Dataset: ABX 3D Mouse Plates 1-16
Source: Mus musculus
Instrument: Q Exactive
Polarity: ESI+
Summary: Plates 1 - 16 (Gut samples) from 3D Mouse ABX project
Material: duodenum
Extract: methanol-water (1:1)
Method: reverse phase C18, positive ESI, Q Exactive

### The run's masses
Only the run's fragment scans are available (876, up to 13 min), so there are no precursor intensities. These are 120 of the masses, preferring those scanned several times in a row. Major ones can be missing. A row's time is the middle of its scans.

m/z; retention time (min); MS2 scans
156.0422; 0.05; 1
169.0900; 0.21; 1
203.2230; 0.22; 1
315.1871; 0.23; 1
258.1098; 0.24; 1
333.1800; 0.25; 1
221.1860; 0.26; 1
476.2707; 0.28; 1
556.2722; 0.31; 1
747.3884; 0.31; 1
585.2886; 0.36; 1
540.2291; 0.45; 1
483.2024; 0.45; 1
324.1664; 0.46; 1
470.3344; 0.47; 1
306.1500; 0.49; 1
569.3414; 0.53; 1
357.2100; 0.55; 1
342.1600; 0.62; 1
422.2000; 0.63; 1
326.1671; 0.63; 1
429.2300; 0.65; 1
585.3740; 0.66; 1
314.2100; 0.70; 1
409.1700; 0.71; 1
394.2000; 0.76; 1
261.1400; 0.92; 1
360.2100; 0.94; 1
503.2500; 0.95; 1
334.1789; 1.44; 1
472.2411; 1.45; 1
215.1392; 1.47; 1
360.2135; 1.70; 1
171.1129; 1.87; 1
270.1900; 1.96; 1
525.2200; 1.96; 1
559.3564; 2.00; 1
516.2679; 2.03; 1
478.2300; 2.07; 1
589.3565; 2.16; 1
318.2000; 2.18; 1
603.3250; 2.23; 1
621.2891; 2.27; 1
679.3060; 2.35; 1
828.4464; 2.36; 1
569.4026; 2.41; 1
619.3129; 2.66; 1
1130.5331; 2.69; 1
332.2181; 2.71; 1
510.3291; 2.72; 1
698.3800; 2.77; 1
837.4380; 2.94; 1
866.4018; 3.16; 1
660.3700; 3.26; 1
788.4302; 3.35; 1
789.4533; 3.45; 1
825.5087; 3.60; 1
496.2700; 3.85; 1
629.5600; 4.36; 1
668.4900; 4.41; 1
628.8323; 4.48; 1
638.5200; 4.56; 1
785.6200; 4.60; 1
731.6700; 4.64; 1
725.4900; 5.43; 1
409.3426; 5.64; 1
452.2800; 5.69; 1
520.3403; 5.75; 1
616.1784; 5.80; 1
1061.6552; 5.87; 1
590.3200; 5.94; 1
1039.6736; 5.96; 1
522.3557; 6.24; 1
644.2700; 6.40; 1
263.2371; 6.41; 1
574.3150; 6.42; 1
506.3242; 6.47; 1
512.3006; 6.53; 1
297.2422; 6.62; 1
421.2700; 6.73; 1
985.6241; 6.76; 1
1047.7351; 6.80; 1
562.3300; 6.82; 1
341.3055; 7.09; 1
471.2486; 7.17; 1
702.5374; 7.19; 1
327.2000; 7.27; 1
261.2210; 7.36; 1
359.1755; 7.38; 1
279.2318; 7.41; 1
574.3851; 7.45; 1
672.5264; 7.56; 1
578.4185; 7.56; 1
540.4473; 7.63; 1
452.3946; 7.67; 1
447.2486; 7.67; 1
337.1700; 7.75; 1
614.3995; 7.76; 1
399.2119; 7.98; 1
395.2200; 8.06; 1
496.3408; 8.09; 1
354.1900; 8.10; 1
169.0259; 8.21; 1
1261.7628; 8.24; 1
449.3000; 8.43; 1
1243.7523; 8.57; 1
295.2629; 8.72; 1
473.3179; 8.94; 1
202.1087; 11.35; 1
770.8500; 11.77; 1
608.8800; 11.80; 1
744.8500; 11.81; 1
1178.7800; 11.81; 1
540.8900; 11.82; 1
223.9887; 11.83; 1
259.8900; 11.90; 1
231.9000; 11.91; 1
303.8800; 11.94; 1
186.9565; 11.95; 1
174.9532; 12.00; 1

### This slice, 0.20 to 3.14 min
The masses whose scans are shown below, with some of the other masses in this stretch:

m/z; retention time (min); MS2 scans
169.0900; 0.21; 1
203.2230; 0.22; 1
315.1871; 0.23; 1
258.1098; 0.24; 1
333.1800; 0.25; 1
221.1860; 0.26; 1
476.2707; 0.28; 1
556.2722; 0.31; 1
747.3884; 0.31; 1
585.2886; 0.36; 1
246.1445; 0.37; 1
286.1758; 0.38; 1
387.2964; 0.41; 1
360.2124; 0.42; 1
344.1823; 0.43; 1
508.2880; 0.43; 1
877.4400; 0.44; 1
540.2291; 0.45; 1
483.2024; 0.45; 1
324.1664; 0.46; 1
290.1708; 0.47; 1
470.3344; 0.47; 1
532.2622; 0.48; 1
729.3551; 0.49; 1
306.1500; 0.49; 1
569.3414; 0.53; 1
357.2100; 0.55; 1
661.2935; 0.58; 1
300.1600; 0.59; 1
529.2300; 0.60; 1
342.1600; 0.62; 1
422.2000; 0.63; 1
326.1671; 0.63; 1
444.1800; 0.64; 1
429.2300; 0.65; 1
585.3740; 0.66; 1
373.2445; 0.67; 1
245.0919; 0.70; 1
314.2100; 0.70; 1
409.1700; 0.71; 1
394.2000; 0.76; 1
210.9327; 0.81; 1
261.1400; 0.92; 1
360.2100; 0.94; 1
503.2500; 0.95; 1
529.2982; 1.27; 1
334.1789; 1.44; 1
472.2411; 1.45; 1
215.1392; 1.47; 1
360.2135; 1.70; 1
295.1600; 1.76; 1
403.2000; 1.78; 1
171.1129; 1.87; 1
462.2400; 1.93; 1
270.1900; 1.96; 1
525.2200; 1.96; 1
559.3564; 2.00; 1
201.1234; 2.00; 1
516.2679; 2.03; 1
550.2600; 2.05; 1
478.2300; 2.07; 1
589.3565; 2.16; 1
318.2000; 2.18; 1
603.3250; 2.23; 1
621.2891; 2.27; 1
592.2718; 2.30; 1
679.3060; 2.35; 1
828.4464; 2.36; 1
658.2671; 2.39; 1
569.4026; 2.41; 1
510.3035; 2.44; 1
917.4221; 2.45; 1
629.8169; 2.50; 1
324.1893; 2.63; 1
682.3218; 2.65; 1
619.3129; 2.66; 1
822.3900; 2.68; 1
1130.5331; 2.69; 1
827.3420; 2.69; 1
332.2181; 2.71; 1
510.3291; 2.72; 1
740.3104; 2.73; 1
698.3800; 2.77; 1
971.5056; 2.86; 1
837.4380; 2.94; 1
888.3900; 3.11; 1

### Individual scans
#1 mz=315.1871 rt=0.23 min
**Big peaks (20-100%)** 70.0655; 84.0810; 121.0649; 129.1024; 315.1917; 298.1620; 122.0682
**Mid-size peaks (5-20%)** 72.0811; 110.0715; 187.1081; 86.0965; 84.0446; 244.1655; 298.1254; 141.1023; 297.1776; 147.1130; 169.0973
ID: Fragments: 121.0649 C8H9O+, 86.0965 C5H12N+, 84.0810 C5H10N+, 84.0446 C4H6NO+, 72.0811 C4H10N+, 70.0655 C4H8N+. C19H24FN2O+ fits the precursor's mass; [M+H]+ of C19H23FN2O. Structure not assigned.

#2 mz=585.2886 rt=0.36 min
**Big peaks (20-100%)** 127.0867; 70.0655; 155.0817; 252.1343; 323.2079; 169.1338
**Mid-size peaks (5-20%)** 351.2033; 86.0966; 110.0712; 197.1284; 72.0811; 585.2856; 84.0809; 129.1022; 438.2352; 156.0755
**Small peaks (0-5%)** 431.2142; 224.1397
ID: Fragments: 252.1343 C12H18N3O3+, 169.1338 C9H17N2O+, 155.0817 C7H11N2O2+, 127.0867 C6H11N2O+, 86.0966 C5H12N+, 70.0655 C4H8N+. C25H41N6O10+; most likely C25H40N6O10 as [M+H]+. No structure assigned. Estimated probability 0.96. Likely class: Polypeptides.
Candidates for C25H40N6O10 [M+H]+, with the chance of each:
  0.21 CC(C)C(NC(=O)C1CCCN1C(=O)C1CCCN1C(=O)CN)C(=O)NC(CO)C(=O)NC(CCC(=O)O)C(=O)O (in silico)
  0.79 not listed

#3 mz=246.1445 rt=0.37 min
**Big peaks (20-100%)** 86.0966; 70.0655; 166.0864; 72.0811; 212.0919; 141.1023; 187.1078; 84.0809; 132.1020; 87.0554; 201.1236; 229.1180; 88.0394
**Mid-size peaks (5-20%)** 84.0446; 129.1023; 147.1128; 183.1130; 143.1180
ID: Assigned product ions: 166.0864 C9H12NO2+, 86.0966 C5H12N+, 70.0655 C4H8N+. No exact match. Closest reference: aspartylleucine, CC(C)CC(NC(=O)C(N)CC(=O)O)C(=O)O ([M+H]+ 247.1288), shifted by -0.9840 (+HN -O). Formula C10H19N3O4, [M+H]+. Treat the relationship as a lead only.

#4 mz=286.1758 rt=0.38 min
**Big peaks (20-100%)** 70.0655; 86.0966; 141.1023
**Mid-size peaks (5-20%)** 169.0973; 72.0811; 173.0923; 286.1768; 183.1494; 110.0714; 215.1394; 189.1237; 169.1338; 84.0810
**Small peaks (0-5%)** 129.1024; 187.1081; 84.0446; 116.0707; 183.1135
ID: Peaks explained: 141.1023 C7H13N2O+, 86.0966 C5H12N+, 70.0655 C4H8N+. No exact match. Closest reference: Pro-ile, CCC(C)C(NC(=O)C1CCCN1)C(=O)O ([M+H]+ 229.1547), shifted by +57.0215 (+C2H3NO). Ion C13H24N3O4+, neutral C13H23N3O4. The scaffold is a hypothesis.

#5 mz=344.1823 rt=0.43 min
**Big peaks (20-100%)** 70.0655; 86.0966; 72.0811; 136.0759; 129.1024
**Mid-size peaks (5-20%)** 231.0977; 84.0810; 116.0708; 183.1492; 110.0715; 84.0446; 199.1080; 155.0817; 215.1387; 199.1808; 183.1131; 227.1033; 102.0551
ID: Peaks explained: 86.0966 C5H12N+, 72.0811 C4H10N+, 70.0655 C4H8N+. C15H26N3O6+; most likely C15H25N3O6 as [M+H]+. No structure assigned. Estimated probability 0.94.

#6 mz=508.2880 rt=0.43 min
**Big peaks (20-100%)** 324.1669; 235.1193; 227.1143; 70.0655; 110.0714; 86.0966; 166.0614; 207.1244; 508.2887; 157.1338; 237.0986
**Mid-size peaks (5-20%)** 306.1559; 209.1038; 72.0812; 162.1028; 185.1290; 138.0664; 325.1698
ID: Fragments: 324.1669 C14H22N5O4+, 235.1193 C11H15N4O2+, 227.1143 C9H15N4O3+, 70.0655 C4H8N+. C23H38N7O6+; most likely C23H37N7O6 as [M+H]+. No structure assigned. Estimated probability 0.94. Likely class: Polypeptides.
Candidates for C23H37N7O6 [M+H]+, with the chance of each:
  0.28 CC(C)CC(NC(=O)C(C)N)C(=O)N1CCCC1C(=O)NC(Cc1c[nH]cn1)C(=O)NC(C)C(=O)O
  0.08 CCC(C)C(NC(=O)C(C)N)C(=O)N1CCCC1C(=O)NC(Cc1cnc[nH]1)C(=O)NC(C)C(=O)O (in silico)
  0.64 not listed

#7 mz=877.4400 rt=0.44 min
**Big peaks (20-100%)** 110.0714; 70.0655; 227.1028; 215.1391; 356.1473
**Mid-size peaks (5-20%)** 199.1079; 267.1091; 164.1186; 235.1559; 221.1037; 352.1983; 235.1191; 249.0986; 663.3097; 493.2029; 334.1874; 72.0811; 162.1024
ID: Low-mass fragments fit 164.1186 C9H14N3+, 162.1024 C9H12N3+, 110.0714 C5H8N3+, 72.0811 C4H10N+, 70.0655 C4H8N+. Often a marker: 110.0714 (histidine immonium), 70.0655 (proline immonium); isomers are possible.

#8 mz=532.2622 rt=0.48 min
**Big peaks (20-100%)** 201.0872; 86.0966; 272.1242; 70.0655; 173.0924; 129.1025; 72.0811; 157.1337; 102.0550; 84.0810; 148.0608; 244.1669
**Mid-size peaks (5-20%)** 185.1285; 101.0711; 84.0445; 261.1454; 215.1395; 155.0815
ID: Peaks explained: 272.1242 C11H18N3O5+, 201.0872 C8H13N2O4+, 86.0966 C5H12N+, 70.0655 C4H8N+. C22H38N5O10+; most likely C22H37N5O10 as [M+H]+. No structure assigned. Estimated probability 0.93.

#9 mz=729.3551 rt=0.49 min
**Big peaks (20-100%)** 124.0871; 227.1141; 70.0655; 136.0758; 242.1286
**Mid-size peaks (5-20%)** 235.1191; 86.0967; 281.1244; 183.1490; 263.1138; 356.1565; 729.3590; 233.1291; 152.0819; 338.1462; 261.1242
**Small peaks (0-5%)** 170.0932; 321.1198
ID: Fragment formulas: 227.1141 C9H15N4O3+, 124.0871 C6H10N3+, 70.0655 C4H8N+. C34H49N8O10+; most likely C34H48N8O10 as [M+H]+. No structure assigned. Estimated probability 0.93. Likely class: Polypeptides.

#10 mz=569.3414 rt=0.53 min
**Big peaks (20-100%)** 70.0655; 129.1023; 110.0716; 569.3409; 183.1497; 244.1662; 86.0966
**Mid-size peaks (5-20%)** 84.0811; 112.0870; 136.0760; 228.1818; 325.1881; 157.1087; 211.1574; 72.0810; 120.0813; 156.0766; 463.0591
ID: Assigned ions: 244.1662 C11H22N3O3+, 183.1497 C10H19N2O+, 110.0716 C5H8N3+, 70.0655 C4H8N+. C25H45N8O7+; most likely C25H44N8O7 as [M+H]+. No structure assigned. Estimated probability 0.75.

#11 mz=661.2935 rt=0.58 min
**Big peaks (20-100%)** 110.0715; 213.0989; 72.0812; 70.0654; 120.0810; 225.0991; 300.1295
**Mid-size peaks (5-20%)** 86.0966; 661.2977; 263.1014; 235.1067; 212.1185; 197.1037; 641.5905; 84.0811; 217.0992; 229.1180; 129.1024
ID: Ranked ion formulas (unconfirmed): C28H45N4O14+ 0.10. Low-mass fragments fit 120.0810 C8H10N+, 110.0715 C5H8N3+, 86.0966 C5H12N+, 72.0812 C4H10N+, 70.0654 C4H8N+. Often a marker: 120.0810 (phenylalanine immonium), 110.0715 (histidine immonium), 70.0654 (proline immonium); isomers are possible.

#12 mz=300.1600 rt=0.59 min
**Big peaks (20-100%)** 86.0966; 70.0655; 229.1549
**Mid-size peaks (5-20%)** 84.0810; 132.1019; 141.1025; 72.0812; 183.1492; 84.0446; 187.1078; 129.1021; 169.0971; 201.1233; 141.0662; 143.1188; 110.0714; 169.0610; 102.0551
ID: Low-mass fragments fit 141.1025 C7H13N2O+, 132.1019 C6H14NO2+, 86.0966 C5H12N+, 84.0810 C5H10N+, 70.0655 C4H8N+. Often a marker: 86.0966 (leucine or isoleucine immonium), 84.0810 (lysine or pipecolate immonium), 70.0655 (proline immonium); isomers are possible.

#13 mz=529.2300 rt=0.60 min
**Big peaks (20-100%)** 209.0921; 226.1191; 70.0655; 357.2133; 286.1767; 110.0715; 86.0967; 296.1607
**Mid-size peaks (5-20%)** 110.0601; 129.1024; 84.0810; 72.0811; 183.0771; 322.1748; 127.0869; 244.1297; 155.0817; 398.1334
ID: Ranked ion formulas (unconfirmed): C26H33N4O8+ 0.10. Low-mass fragments fit 110.0715 C5H8N3+, 110.0601 C6H8NO+, 86.0967 C5H12N+, 84.0810 C5H10N+, 70.0655 C4H8N+. Often a marker: 110.0715 (histidine immonium), 86.0967 (leucine or isoleucine immonium), 84.0810 (lysine or pipecolate immonium); isomers are possible.

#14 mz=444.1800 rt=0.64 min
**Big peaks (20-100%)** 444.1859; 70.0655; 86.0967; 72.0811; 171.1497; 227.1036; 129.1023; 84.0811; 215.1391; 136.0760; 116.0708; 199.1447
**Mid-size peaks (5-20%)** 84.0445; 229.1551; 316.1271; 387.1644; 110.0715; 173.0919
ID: Ranked ion formulas (unconfirmed): C19H30N3O7S+ 0.50. Top candidate: [M+H]+ of C19H29N3O7S. Assuming C19H30N3O7S+: assigned ions: 86.0967 C5H12N+, 72.0811 C4H10N+, 70.0655 C4H8N+.

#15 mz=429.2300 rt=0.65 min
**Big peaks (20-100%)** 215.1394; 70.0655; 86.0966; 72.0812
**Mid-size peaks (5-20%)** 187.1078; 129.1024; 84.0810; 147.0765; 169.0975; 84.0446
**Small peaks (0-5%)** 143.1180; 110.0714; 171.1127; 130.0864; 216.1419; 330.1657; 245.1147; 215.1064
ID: Low-mass fragments fit 147.0765 C5H11N2O3+, 86.0966 C5H12N+, 84.0810 C5H10N+, 72.0812 C4H10N+, 70.0655 C4H8N+. Often a marker: 86.0966 (leucine or isoleucine immonium), 70.0655 (proline immonium); isomers are possible.

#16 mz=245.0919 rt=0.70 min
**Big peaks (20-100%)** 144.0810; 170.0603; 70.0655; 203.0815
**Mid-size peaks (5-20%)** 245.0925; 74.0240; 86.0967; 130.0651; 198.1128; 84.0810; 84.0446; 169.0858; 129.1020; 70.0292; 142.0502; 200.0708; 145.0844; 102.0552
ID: Tentative composition C13H13N2O3+. Another ion of the same compound would help confirm this. Estimated probability 0.86.

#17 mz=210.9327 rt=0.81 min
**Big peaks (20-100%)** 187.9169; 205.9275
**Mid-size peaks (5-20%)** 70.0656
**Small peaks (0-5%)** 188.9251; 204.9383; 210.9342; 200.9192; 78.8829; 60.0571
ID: Likely inorganic or metal-containing ion. Estimated probability 0.80.

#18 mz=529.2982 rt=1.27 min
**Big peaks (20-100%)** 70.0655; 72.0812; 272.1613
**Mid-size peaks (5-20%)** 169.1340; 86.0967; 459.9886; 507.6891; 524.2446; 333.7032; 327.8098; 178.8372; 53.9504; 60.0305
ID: Tentative composition C23H41N6O8+. Another ion of the same compound would help confirm this. Estimated probability 0.75.

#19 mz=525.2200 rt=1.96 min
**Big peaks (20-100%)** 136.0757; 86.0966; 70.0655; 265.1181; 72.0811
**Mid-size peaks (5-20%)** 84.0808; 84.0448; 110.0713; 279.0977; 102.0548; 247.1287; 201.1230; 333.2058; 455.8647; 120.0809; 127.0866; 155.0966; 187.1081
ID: Fragments: 265.1181 C13H17N2O4+, 136.0757 C8H10NO+, 86.0966 C5H12N+, 84.0808 C5H10N+, 72.0811 C4H10N+, 70.0655 C4H8N+. C23H33N4O10+; most likely C23H32N4O10 as [M+H]+. No structure assigned. Estimated probability 0.90. Likely class: Polypeptides.
Candidates for C23H32N4O10 [M+H]+, with the chance of each:
  0.17 CC(C)C(NC(=O)C(CC(=O)O)NC(=O)C(N)Cc1ccc(O)cc1)C(=O)NC(CCC(=O)O)C(=O)O (in silico)
  0.83 not listed

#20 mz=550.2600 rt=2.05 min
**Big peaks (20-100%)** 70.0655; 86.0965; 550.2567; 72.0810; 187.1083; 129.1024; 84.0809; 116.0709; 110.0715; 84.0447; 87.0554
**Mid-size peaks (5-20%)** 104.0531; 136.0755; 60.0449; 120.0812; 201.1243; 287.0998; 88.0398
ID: Ranked ion formulas (unconfirmed): C23H40N3O12+ 0.11. Low-mass fragments fit 116.0709 C5H10NO2+, 86.0965 C5H12N+, 84.0809 C5H10N+, 72.0810 C4H10N+, 70.0655 C4H8N+. Often a marker: 86.0965 (leucine or isoleucine immonium), 84.0809 (lysine or pipecolate immonium), 70.0655 (proline immonium); isomers are possible.

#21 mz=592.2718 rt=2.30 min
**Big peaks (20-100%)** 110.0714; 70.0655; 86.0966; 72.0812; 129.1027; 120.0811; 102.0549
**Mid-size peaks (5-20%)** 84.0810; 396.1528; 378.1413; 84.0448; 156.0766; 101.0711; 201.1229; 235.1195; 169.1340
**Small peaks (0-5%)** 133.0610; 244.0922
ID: Ranked ion formulas (unconfirmed): C25H42N3O13+ 0.14. Low-mass fragments fit 120.0811 C8H10N+, 110.0714 C5H8N3+, 86.0966 C5H12N+, 72.0812 C4H10N+, 70.0655 C4H8N+. Often a marker: 120.0811 (phenylalanine immonium), 110.0714 (histidine immonium), 86.0966 (leucine or isoleucine immonium); isomers are possible.

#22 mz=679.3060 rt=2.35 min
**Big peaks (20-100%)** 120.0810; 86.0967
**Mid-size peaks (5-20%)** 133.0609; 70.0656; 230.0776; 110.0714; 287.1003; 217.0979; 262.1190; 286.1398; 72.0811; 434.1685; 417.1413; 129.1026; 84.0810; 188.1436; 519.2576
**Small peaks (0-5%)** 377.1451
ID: Low-mass fragments fit 120.0810 C8H10N+, 110.0714 C5H8N3+, 86.0967 C5H12N+, 72.0811 C4H10N+, 70.0656 C4H8N+. Often a marker: 120.0810 (phenylalanine immonium), 86.0967 (leucine or isoleucine immonium), 70.0656 (proline immonium); isomers are possible.

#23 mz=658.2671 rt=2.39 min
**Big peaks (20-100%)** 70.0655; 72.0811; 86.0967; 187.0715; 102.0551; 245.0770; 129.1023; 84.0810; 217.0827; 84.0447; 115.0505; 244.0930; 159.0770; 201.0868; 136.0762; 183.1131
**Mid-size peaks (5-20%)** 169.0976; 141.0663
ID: Ranked ion formulas (unconfirmed): C25H44N3O17+ 0.21. Low-mass fragments fit 102.0551 C4H8NO2+, 86.0967 C5H12N+, 84.0810 C5H10N+, 72.0811 C4H10N+, 70.0655 C4H8N+. Often a marker: 86.0967 (leucine or isoleucine immonium), 84.0810 (lysine or pipecolate immonium), 70.0655 (proline immonium); isomers are possible.

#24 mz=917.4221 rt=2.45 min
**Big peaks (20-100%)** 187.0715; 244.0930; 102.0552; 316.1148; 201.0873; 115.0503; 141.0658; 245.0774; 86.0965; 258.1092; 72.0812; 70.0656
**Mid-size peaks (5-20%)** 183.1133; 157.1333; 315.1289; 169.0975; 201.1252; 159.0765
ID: Fragments: 244.0930 C9H14N3O5+, 187.0715 C7H11N2O4+, 102.0552 C4H8NO2+. C37H61N10O17+; most likely C37H60N10O17 as [M+H]+. No structure assigned. Estimated probability 0.79.

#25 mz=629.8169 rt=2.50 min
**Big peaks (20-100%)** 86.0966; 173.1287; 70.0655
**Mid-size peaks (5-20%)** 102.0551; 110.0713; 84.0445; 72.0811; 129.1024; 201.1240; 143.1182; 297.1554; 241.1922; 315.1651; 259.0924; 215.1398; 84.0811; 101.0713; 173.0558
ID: Low-mass fragments fit 173.1287 C8H17N2O2+, 110.0713 C5H8N3+, 102.0551 C4H8NO2+, 86.0966 C5H12N+, 70.0655 C4H8N+. Often a marker: 110.0713 (histidine immonium), 86.0966 (leucine or isoleucine immonium), 70.0655 (proline immonium); isomers are possible.

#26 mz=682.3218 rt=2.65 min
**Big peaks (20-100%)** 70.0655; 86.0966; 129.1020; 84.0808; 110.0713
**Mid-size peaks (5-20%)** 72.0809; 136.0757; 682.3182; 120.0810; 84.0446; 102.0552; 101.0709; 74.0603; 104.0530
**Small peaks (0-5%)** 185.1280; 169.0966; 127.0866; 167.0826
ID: Low-mass fragments fit 110.0713 C5H8N3+, 86.0966 C5H12N+, 84.0808 C5H10N+, 72.0809 C4H10N+, 70.0655 C4H8N+. Often a marker: 110.0713 (histidine immonium), 86.0966 (leucine or isoleucine immonium), 84.0808 (lysine or pipecolate immonium); isomers are possible.

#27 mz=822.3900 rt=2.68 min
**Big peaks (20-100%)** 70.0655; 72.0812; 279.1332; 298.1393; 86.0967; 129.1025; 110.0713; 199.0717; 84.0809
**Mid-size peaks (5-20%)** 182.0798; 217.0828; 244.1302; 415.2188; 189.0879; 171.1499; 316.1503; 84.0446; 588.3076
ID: Low-mass fragments fit 110.0713 C5H8N3+, 86.0967 C5H12N+, 84.0809 C5H10N+, 72.0812 C4H10N+, 70.0655 C4H8N+. Often a marker: 110.0713 (histidine immonium), 86.0967 (leucine or isoleucine immonium), 84.0809 (lysine or pipecolate immonium); isomers are possible.

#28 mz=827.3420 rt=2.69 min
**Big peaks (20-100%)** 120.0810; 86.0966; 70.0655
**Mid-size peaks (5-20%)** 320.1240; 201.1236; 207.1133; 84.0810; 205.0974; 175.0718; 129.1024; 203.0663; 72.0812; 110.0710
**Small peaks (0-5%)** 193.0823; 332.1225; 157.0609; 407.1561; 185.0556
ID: Low-mass fragments fit 120.0810 C8H10N+, 86.0966 C5H12N+, 84.0810 C5H10N+, 72.0812 C4H10N+, 70.0655 C4H8N+. Often a marker: 120.0810 (phenylalanine immonium), 86.0966 (leucine or isoleucine immonium), 70.0655 (proline immonium); isomers are possible.

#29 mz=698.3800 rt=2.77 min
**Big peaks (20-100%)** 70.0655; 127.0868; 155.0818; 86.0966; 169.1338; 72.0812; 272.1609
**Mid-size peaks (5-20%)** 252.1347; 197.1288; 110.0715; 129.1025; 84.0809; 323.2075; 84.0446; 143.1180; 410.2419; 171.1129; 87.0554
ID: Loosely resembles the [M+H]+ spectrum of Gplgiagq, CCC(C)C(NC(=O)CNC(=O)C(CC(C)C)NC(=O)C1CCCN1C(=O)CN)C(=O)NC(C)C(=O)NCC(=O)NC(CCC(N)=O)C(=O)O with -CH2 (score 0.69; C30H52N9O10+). Low-mass fragments fit 169.1338 C9H17N2O+, 155.0818 C7H11N2O2+, 127.0868 C6H11N2O+, 86.0966 C5H12N+, 70.0655 C4H8N+. Often a marker: 86.0966 (leucine or isoleucine immonium), 70.0655 (proline immonium); isomers are possible.

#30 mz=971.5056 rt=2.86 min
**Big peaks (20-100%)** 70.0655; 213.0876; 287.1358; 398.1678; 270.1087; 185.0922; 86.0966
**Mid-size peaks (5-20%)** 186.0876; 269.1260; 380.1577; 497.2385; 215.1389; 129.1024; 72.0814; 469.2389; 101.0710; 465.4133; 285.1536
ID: Tentative composition C42H71N10O16+. Another ion of the same compound would help confirm this. Estimated probability 0.53.

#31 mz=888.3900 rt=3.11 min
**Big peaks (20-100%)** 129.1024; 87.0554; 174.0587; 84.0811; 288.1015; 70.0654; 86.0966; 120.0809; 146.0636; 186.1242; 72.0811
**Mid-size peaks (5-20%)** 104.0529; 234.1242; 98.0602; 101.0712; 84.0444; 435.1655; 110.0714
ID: Assigned product ions: 174.0587 C7H12NO2S+, 87.0554 C3H7N2O+, 84.0811 C5H10N+. C40H58N9O12S+; most likely C40H57N9O12S as [M+H]+. No structure assigned. Estimated probability 0.86. Likely class: Carboxylic acids and derivatives.

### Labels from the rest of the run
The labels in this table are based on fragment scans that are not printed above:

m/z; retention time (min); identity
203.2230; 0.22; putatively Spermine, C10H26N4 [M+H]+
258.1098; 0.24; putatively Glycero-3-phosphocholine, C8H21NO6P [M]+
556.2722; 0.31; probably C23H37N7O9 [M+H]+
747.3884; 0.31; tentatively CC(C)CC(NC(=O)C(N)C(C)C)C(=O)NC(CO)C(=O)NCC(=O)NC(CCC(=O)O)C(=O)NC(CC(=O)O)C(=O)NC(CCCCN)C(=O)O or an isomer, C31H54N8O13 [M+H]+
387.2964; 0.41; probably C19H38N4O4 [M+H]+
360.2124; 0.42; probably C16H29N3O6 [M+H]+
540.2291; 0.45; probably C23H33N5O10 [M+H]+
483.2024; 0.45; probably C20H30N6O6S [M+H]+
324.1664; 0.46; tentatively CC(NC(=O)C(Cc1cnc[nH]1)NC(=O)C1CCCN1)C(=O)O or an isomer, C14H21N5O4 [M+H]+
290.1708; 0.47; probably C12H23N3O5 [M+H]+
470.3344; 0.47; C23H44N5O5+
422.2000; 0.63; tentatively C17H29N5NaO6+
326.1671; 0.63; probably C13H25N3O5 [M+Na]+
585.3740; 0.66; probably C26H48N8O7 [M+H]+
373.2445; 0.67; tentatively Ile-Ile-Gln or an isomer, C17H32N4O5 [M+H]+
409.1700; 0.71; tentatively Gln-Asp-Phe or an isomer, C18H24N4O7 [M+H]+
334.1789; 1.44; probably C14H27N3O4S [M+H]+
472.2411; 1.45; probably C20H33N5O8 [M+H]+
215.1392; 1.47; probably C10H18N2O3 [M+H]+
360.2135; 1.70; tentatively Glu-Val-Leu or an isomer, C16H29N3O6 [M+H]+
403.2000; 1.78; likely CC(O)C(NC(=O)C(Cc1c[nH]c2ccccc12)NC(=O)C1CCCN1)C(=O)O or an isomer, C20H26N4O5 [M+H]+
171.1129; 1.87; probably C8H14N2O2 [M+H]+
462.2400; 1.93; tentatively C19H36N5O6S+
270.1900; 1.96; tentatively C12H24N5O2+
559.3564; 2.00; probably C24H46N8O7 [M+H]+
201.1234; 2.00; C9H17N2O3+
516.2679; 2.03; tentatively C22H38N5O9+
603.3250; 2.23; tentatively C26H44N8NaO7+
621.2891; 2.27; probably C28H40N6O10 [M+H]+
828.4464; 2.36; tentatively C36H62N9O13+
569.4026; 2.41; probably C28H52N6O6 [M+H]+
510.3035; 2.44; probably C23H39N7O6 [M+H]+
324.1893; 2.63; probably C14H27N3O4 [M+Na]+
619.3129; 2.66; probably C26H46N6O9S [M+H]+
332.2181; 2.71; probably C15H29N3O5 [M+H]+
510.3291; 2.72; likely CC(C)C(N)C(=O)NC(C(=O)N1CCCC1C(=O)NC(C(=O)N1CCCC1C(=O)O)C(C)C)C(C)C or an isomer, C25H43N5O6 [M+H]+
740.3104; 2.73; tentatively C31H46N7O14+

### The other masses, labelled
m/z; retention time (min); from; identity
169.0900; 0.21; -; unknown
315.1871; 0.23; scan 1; probably C19H23FN2O [M+H]+
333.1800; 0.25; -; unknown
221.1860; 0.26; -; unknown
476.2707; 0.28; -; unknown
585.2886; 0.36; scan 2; probably C25H40N6O10 [M+H]+
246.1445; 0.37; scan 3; probably C10H19N3O4 [M+H]+
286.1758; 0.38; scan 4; probably C13H23N3O4 [M+H]+
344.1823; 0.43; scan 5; probably C15H25N3O6 [M+H]+
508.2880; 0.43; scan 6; probably C23H37N7O6 [M+H]+
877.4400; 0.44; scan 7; unknown
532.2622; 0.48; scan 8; probably C22H37N5O10 [M+H]+
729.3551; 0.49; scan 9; probably C34H48N8O10 [M+H]+
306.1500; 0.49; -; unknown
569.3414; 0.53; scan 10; probably C25H44N8O7 [M+H]+
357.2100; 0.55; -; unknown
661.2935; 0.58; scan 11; unknown
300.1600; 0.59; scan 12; unknown
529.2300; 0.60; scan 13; unknown
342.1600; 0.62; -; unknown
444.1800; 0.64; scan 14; unknown
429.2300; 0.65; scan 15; unknown
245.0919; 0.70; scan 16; tentatively C13H13N2O3+
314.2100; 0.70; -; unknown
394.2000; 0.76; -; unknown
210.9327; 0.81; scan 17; probably an inorganic or metal-containing ion
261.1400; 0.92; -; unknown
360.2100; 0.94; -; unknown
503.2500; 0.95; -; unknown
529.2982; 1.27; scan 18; tentatively C23H41N6O8+
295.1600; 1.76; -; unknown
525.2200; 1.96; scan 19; probably C23H32N4O10 [M+H]+
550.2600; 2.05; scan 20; unknown
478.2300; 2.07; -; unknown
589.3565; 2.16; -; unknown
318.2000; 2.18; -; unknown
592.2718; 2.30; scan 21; unknown
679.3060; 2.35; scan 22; unknown
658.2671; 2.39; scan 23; unknown
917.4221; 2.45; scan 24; probably C37H60N10O17 [M+H]+
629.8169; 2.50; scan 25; unknown
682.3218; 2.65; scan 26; unknown
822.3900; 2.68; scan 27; unknown
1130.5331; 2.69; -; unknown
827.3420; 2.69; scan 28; unknown
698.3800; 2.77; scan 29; unknown
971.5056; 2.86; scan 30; tentatively C42H71N10O16+
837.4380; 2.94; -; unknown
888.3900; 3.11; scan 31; probably C40H57N9O12S [M+H]+